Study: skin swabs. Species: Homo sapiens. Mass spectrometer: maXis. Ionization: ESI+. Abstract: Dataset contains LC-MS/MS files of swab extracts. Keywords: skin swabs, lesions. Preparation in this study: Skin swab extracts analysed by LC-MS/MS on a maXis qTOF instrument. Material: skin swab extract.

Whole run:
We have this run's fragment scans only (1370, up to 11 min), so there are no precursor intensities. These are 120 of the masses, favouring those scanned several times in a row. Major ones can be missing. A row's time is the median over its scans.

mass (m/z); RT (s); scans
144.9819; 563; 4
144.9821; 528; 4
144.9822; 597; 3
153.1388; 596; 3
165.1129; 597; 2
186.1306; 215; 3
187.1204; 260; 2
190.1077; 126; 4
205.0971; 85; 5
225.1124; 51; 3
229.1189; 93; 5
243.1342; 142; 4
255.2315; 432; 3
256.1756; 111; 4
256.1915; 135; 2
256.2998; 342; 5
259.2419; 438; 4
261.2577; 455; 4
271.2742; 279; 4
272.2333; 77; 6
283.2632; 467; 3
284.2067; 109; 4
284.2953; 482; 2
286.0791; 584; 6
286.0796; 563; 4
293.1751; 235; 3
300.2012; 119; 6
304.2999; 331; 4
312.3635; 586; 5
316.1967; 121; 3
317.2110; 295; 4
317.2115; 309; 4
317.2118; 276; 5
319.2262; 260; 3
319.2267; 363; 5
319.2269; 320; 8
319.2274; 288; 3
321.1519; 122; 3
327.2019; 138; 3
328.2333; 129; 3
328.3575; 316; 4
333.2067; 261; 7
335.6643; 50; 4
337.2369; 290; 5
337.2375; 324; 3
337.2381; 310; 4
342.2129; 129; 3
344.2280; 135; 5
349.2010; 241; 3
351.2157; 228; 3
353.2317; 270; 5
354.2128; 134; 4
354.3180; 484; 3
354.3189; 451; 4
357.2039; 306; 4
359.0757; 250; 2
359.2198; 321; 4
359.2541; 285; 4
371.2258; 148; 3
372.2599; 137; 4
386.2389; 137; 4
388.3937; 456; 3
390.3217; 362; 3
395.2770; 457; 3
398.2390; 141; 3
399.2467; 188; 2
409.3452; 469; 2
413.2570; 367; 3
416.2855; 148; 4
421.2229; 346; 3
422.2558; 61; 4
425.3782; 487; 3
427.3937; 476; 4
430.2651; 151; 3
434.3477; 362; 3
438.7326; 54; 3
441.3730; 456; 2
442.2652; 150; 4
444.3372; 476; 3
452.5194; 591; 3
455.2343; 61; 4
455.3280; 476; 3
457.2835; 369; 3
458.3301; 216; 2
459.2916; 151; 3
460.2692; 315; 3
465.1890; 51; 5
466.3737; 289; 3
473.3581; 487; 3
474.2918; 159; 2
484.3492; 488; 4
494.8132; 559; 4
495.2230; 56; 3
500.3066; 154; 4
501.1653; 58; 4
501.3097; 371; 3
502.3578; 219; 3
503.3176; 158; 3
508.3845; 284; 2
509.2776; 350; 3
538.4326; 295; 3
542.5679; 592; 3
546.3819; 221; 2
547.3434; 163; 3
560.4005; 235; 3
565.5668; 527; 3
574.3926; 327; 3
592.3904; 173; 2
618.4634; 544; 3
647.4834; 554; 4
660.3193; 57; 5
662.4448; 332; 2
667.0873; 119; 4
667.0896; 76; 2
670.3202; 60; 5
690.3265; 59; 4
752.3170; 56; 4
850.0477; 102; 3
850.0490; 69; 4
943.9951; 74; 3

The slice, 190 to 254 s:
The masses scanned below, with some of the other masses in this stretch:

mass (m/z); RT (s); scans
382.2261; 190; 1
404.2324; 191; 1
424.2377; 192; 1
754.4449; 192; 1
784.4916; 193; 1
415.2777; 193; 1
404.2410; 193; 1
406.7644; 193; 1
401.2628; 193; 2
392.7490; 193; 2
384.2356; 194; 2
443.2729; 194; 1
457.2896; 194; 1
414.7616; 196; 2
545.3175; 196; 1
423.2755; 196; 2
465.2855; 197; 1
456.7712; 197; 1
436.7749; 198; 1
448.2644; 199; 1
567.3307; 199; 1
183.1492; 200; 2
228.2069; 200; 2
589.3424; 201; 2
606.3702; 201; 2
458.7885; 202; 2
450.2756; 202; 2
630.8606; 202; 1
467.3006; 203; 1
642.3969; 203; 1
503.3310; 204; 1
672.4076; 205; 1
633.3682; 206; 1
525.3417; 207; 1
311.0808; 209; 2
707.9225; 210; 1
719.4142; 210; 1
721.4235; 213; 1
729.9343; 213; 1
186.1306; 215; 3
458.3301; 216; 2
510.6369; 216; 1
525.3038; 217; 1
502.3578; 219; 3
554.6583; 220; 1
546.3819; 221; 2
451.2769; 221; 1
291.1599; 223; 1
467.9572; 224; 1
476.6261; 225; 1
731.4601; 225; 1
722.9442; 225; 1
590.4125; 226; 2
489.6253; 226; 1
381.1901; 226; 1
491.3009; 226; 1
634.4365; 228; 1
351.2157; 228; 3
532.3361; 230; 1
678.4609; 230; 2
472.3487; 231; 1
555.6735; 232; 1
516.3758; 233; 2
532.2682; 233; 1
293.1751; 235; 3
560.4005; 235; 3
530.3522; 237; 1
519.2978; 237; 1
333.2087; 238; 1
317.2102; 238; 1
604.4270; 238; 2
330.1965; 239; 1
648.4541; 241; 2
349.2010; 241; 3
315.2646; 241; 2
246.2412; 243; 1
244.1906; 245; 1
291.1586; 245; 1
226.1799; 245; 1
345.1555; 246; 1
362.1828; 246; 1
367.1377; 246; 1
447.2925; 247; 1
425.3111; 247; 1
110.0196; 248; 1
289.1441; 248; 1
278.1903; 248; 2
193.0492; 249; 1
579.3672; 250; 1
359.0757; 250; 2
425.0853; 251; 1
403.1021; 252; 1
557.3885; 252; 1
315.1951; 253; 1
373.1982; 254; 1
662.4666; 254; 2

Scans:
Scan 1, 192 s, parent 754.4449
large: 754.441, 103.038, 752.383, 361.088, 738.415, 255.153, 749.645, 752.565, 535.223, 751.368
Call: By mass alone: 103.038 C4H7O3+.

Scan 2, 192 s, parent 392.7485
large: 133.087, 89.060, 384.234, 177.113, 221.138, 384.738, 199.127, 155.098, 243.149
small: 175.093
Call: By mass alone: 89.060 C4H9O2+.

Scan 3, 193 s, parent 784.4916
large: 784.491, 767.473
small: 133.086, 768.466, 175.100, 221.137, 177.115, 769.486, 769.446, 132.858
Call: Ion formula probably C34H74NO18+. This scan alone may not settle the call.

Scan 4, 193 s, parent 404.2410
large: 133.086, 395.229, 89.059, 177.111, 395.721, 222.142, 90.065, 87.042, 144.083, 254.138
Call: By mass alone: 89.059 C4H9O2+, 87.042 C4H7O2+.

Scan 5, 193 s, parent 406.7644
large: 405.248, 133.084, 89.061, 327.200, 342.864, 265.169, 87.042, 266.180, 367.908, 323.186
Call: By mass alone: 89.061 C4H9O2+, 87.042 C4H7O2+.

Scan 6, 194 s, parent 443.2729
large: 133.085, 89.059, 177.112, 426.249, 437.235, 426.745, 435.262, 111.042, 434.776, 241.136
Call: Neutral losses: NH3 to 426.249. By mass alone: 89.059 C4H9O2+. Formula candidates: C22H39N2O7+ 0.24.

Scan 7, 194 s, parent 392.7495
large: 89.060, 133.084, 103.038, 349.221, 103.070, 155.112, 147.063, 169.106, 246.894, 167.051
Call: By mass alone: 103.038 C4H7O3+, 89.060 C4H9O2+.

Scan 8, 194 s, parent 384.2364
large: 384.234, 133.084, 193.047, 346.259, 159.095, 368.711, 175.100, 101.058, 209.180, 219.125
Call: C18H35NNaO6+; most likely C18H35NO6 as [M+Na]+. No structure assigned. Class: Carboxylic acids and derivatives. Another ion of the same compound would help confirm this.
Annotated peaks: m/z 101.058 C5H9O2+; m/z 133.084 C6H13O3+; m/z 219.125 C10H19O5+; m/z 384.234 C18H35NNaO6+ precursor

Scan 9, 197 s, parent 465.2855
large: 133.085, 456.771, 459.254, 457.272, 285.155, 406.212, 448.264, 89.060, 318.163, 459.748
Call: Neutral losses: C3H9N to 406.212. By mass alone: 89.060 C4H9O2+.

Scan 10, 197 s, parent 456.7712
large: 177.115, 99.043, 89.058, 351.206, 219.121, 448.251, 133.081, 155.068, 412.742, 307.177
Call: By mass alone: 89.058 C4H9O2+.

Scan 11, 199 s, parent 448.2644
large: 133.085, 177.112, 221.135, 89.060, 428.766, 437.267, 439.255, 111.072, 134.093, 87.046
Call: By mass alone: 89.060 C4H9O2+, 87.046 C4H7O2+.

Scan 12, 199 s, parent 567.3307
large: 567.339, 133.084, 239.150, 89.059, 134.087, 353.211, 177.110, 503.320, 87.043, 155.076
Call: By mass alone: 89.059 C4H9O2+, 87.043 C4H7O2+.

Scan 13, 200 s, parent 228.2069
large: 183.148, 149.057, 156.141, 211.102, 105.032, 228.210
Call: Neutral losses: C2H7N to 183.148. Formula candidates: C12H26N3O+ 0.12.

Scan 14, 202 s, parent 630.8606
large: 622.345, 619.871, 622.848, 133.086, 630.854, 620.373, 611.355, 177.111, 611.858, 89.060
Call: By mass alone: 89.060 C4H9O2+.

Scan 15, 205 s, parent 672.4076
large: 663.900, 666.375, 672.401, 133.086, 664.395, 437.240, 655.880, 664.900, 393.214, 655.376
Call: Neutral losses: NH3 to 655.376.

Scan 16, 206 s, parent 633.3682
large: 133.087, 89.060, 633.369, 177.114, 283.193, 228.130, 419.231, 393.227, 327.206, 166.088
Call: By mass alone: 89.060 C4H9O2+.

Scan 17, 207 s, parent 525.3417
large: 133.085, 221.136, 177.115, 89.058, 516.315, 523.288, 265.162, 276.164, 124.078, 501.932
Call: By mass alone: 89.058 C4H9O2+.

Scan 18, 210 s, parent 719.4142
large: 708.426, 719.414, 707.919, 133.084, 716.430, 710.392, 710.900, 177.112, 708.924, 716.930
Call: Not annotated.

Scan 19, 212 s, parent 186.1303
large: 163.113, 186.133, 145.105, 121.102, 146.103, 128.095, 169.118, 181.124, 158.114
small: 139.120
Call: Unassigned.

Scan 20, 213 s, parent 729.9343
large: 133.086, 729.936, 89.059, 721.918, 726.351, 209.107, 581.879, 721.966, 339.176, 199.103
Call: By mass alone: 89.059 C4H9O2+.

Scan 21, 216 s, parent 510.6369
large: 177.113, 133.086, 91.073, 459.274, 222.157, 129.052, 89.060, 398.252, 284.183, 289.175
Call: By mass alone: 91.073 C4H11O2+, 89.060 C4H9O2+.

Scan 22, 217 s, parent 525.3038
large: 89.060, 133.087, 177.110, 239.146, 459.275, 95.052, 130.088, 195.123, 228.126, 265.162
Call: By mass alone: 130.088 C6H12NO2+, 89.060 C4H9O2+.

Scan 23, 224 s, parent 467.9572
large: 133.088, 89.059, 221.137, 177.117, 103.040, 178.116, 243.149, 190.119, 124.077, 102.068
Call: By mass alone: 89.059 C4H9O2+.

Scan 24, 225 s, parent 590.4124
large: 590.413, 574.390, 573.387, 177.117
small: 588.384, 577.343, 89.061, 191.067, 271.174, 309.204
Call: Neutral losses: NH3 to 573.387. By mass alone: 89.061 C4H9O2+.

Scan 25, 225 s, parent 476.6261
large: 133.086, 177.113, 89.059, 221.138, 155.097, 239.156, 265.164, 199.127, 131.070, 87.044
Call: By mass alone: 89.059 C4H9O2+, 87.044 C4H7O2+.

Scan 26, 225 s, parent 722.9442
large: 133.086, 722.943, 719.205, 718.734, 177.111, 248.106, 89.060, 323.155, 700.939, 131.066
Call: By mass alone: 89.060 C4H9O2+.

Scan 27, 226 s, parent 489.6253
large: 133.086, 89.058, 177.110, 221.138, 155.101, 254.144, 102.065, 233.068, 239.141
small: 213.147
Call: By mass alone: 89.058 C4H9O2+.

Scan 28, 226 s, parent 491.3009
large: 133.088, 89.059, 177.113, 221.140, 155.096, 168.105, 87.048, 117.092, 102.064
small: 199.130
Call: By mass alone: 89.059 C4H9O2+.

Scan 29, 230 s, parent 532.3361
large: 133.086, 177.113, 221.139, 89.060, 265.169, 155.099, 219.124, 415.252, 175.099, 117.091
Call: Ion formula probably C23H50NO12+. Another ion of the same compound would help confirm this.
Annotated peaks: m/z 89.060 C4H9O2+; m/z 117.091 C6H13O2+; m/z 133.086 C6H13O3+; m/z 177.113 C8H17O4+; m/z 219.124 C10H19O5+; m/z 221.139 C10H21O5+; m/z 415.252 C18H39O10+

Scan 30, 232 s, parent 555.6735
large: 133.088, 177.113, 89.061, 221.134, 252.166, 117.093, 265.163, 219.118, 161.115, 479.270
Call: By mass alone: 89.061 C4H9O2+.

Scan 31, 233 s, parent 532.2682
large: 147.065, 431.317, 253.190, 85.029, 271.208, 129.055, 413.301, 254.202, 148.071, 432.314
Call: Unassigned.

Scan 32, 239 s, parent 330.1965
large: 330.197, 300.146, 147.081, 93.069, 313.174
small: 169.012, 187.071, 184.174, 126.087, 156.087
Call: Ion formula probably C22H24N3+. This scan alone may not settle the call.

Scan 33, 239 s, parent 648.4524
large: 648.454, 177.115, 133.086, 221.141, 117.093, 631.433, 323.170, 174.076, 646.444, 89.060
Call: By mass alone: 89.060 C4H9O2+.

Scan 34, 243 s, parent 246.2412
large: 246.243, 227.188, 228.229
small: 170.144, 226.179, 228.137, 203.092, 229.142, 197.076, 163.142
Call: The ion is C14H32NO2+. This scan alone may not settle the call.

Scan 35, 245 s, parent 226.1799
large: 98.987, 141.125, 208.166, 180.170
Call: Ion formula probably C13H24NO2+. Much of the strong signal is not assigned to this ion.

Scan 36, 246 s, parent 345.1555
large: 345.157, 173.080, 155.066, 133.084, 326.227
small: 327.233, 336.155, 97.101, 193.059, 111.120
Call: The ion is C16H25O8+. This scan alone may not settle the call.

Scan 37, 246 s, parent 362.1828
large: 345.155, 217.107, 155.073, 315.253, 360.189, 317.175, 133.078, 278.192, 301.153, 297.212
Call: C16H28NO8+; most likely C16H24O8 as [M+NH4]+. No structure assigned. This scan alone may not settle the call.
Annotated peaks: m/z 217.107 C10H17O5+; m/z 345.155 C16H25O8+ (loss of NH3)
Candidates for C16H24O8 [M+NH4]+, with the chance of each: 1,4,11,14-tetraoxacycloicosane-5,10,15,20-tetrone, O=C1CCCCC(=O)OCCOC(=O)CCCCC(=O)OCCO1 (0.48); 1,6,11,16-tetraoxacycloicosane-2,5,12,15-tetrone, O=C1CCC(=O)OCCCCOC(=O)CCC(=O)OCCCCO1 (0.03); not listed (0.49)

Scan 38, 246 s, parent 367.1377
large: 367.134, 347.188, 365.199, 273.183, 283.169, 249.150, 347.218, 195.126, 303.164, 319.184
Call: Elutes with scan 37, and the two masses fit one molecule, C16H24O8, as [M+NH4]+ there and [M+Na]+ here. So this ion is probably C16H24NaO8+.

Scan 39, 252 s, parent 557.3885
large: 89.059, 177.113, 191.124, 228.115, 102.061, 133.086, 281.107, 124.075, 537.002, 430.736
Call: By mass alone: 89.059 C4H9O2+.

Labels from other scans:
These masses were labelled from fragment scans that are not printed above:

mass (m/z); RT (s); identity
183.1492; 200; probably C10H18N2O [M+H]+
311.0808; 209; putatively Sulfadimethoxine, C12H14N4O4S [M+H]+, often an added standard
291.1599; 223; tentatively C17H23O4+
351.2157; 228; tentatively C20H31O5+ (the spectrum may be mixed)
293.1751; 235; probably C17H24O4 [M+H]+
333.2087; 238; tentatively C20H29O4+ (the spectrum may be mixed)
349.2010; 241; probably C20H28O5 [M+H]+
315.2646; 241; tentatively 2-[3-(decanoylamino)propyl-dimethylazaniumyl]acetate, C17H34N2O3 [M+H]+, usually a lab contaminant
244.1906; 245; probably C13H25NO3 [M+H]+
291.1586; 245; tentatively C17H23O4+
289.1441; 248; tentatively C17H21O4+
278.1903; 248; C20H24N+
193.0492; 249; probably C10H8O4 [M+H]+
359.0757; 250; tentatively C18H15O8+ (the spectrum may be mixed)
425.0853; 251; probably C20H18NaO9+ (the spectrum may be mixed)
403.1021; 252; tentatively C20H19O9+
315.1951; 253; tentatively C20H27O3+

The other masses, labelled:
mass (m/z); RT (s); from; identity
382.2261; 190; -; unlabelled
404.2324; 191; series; probably an ethoxylated polymer, one of a series 44.026 Da apart in neutral mass
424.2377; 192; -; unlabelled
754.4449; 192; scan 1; unlabelled
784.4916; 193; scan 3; tentatively C34H74NO18+, in a PEG-type series, so probably a contaminant
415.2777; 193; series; probably an ethoxylated polymer, one of a series 44.026 Da apart in neutral mass
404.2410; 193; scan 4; unlabelled
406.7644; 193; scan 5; unlabelled
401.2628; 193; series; probably an ethoxylated polymer, one of a series 44.026 Da apart in neutral mass
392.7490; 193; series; probably an ethoxylated polymer, one of a series 44.026 Da apart in neutral mass
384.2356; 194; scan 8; probably C18H35NO6 [M+Na]+
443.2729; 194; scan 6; unlabelled
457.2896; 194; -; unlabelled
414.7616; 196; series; probably an ethoxylated polymer, one of a series 44.026 Da apart in neutral mass
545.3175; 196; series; probably an ethoxylated polymer, one of a series 44.026 Da apart in neutral mass
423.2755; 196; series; probably an ethoxylated polymer, one of a series 44.026 Da apart in neutral mass
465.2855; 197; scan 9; unlabelled
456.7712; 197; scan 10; unlabelled
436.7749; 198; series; probably an ethoxylated polymer, one of a series 44.026 Da apart in neutral mass
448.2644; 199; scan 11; unlabelled
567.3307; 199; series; probably an ethoxylated polymer, one of a series 44.026 Da apart in neutral mass
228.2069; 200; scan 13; unlabelled
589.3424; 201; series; probably an ethoxylated polymer, one of a series 44.026 Da apart in neutral mass
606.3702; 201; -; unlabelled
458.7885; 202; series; probably an ethoxylated polymer, one of a series 44.026 Da apart in neutral mass
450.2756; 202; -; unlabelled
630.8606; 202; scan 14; unlabelled
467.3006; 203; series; probably an ethoxylated polymer, one of a series 44.026 Da apart in neutral mass
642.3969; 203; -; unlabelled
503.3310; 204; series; probably an ethoxylated polymer, one of a series 44.026 Da apart in neutral mass
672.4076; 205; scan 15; unlabelled
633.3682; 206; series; probably an ethoxylated polymer, one of a series 44.026 Da apart in neutral mass
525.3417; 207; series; probably an ethoxylated polymer, one of a series 44.026 Da apart in neutral mass
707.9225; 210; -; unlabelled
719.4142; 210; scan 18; unlabelled
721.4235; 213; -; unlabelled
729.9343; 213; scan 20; unlabelled
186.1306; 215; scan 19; unlabelled
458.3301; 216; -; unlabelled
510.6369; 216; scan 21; unlabelled
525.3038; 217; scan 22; unlabelled
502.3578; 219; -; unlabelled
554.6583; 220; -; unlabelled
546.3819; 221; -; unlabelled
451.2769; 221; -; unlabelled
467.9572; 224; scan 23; unlabelled
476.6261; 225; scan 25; unlabelled
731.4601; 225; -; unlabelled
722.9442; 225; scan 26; unlabelled
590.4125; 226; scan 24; unlabelled
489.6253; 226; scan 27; unlabelled
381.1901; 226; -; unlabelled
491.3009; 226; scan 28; unlabelled
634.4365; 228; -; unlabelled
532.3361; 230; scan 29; tentatively C23H50NO12+
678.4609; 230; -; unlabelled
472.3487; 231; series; probably an ethoxylated polymer, one of a series 44.026 Da apart in neutral mass
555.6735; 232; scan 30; unlabelled
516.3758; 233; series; probably an ethoxylated polymer, one of a series 44.026 Da apart in neutral mass
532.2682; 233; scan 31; unlabelled
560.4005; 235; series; probably an ethoxylated polymer, one of a series 44.026 Da apart in neutral mass
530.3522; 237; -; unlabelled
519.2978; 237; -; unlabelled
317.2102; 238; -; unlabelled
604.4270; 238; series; probably an ethoxylated polymer, one of a series 44.026 Da apart in neutral mass
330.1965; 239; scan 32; tentatively C22H24N3+
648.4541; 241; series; probably an ethoxylated polymer, one of a series 44.026 Da apart in neutral mass
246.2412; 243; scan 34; probably C14H32NO2+
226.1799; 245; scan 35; tentatively C13H24NO2+ (the spectrum may be mixed)
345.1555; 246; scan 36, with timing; probably [M+H]+ of the molecule that gives 362.1828 (C16H24O8)
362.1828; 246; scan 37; probably C16H24O8 [M+NH4]+
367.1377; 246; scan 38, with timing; probably [M+Na]+ of the molecule that gives 362.1828 (C16H24O8)
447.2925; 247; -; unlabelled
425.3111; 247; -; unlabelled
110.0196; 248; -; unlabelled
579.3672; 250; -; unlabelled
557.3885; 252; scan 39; unlabelled
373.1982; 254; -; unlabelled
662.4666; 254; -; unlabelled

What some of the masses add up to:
- At 246 s, 3 masses probably come from one molecule, C16H24O8: 362.1828 [M+NH4]+, 345.1555 [M+H]+ and 367.1377 [M+Na]+.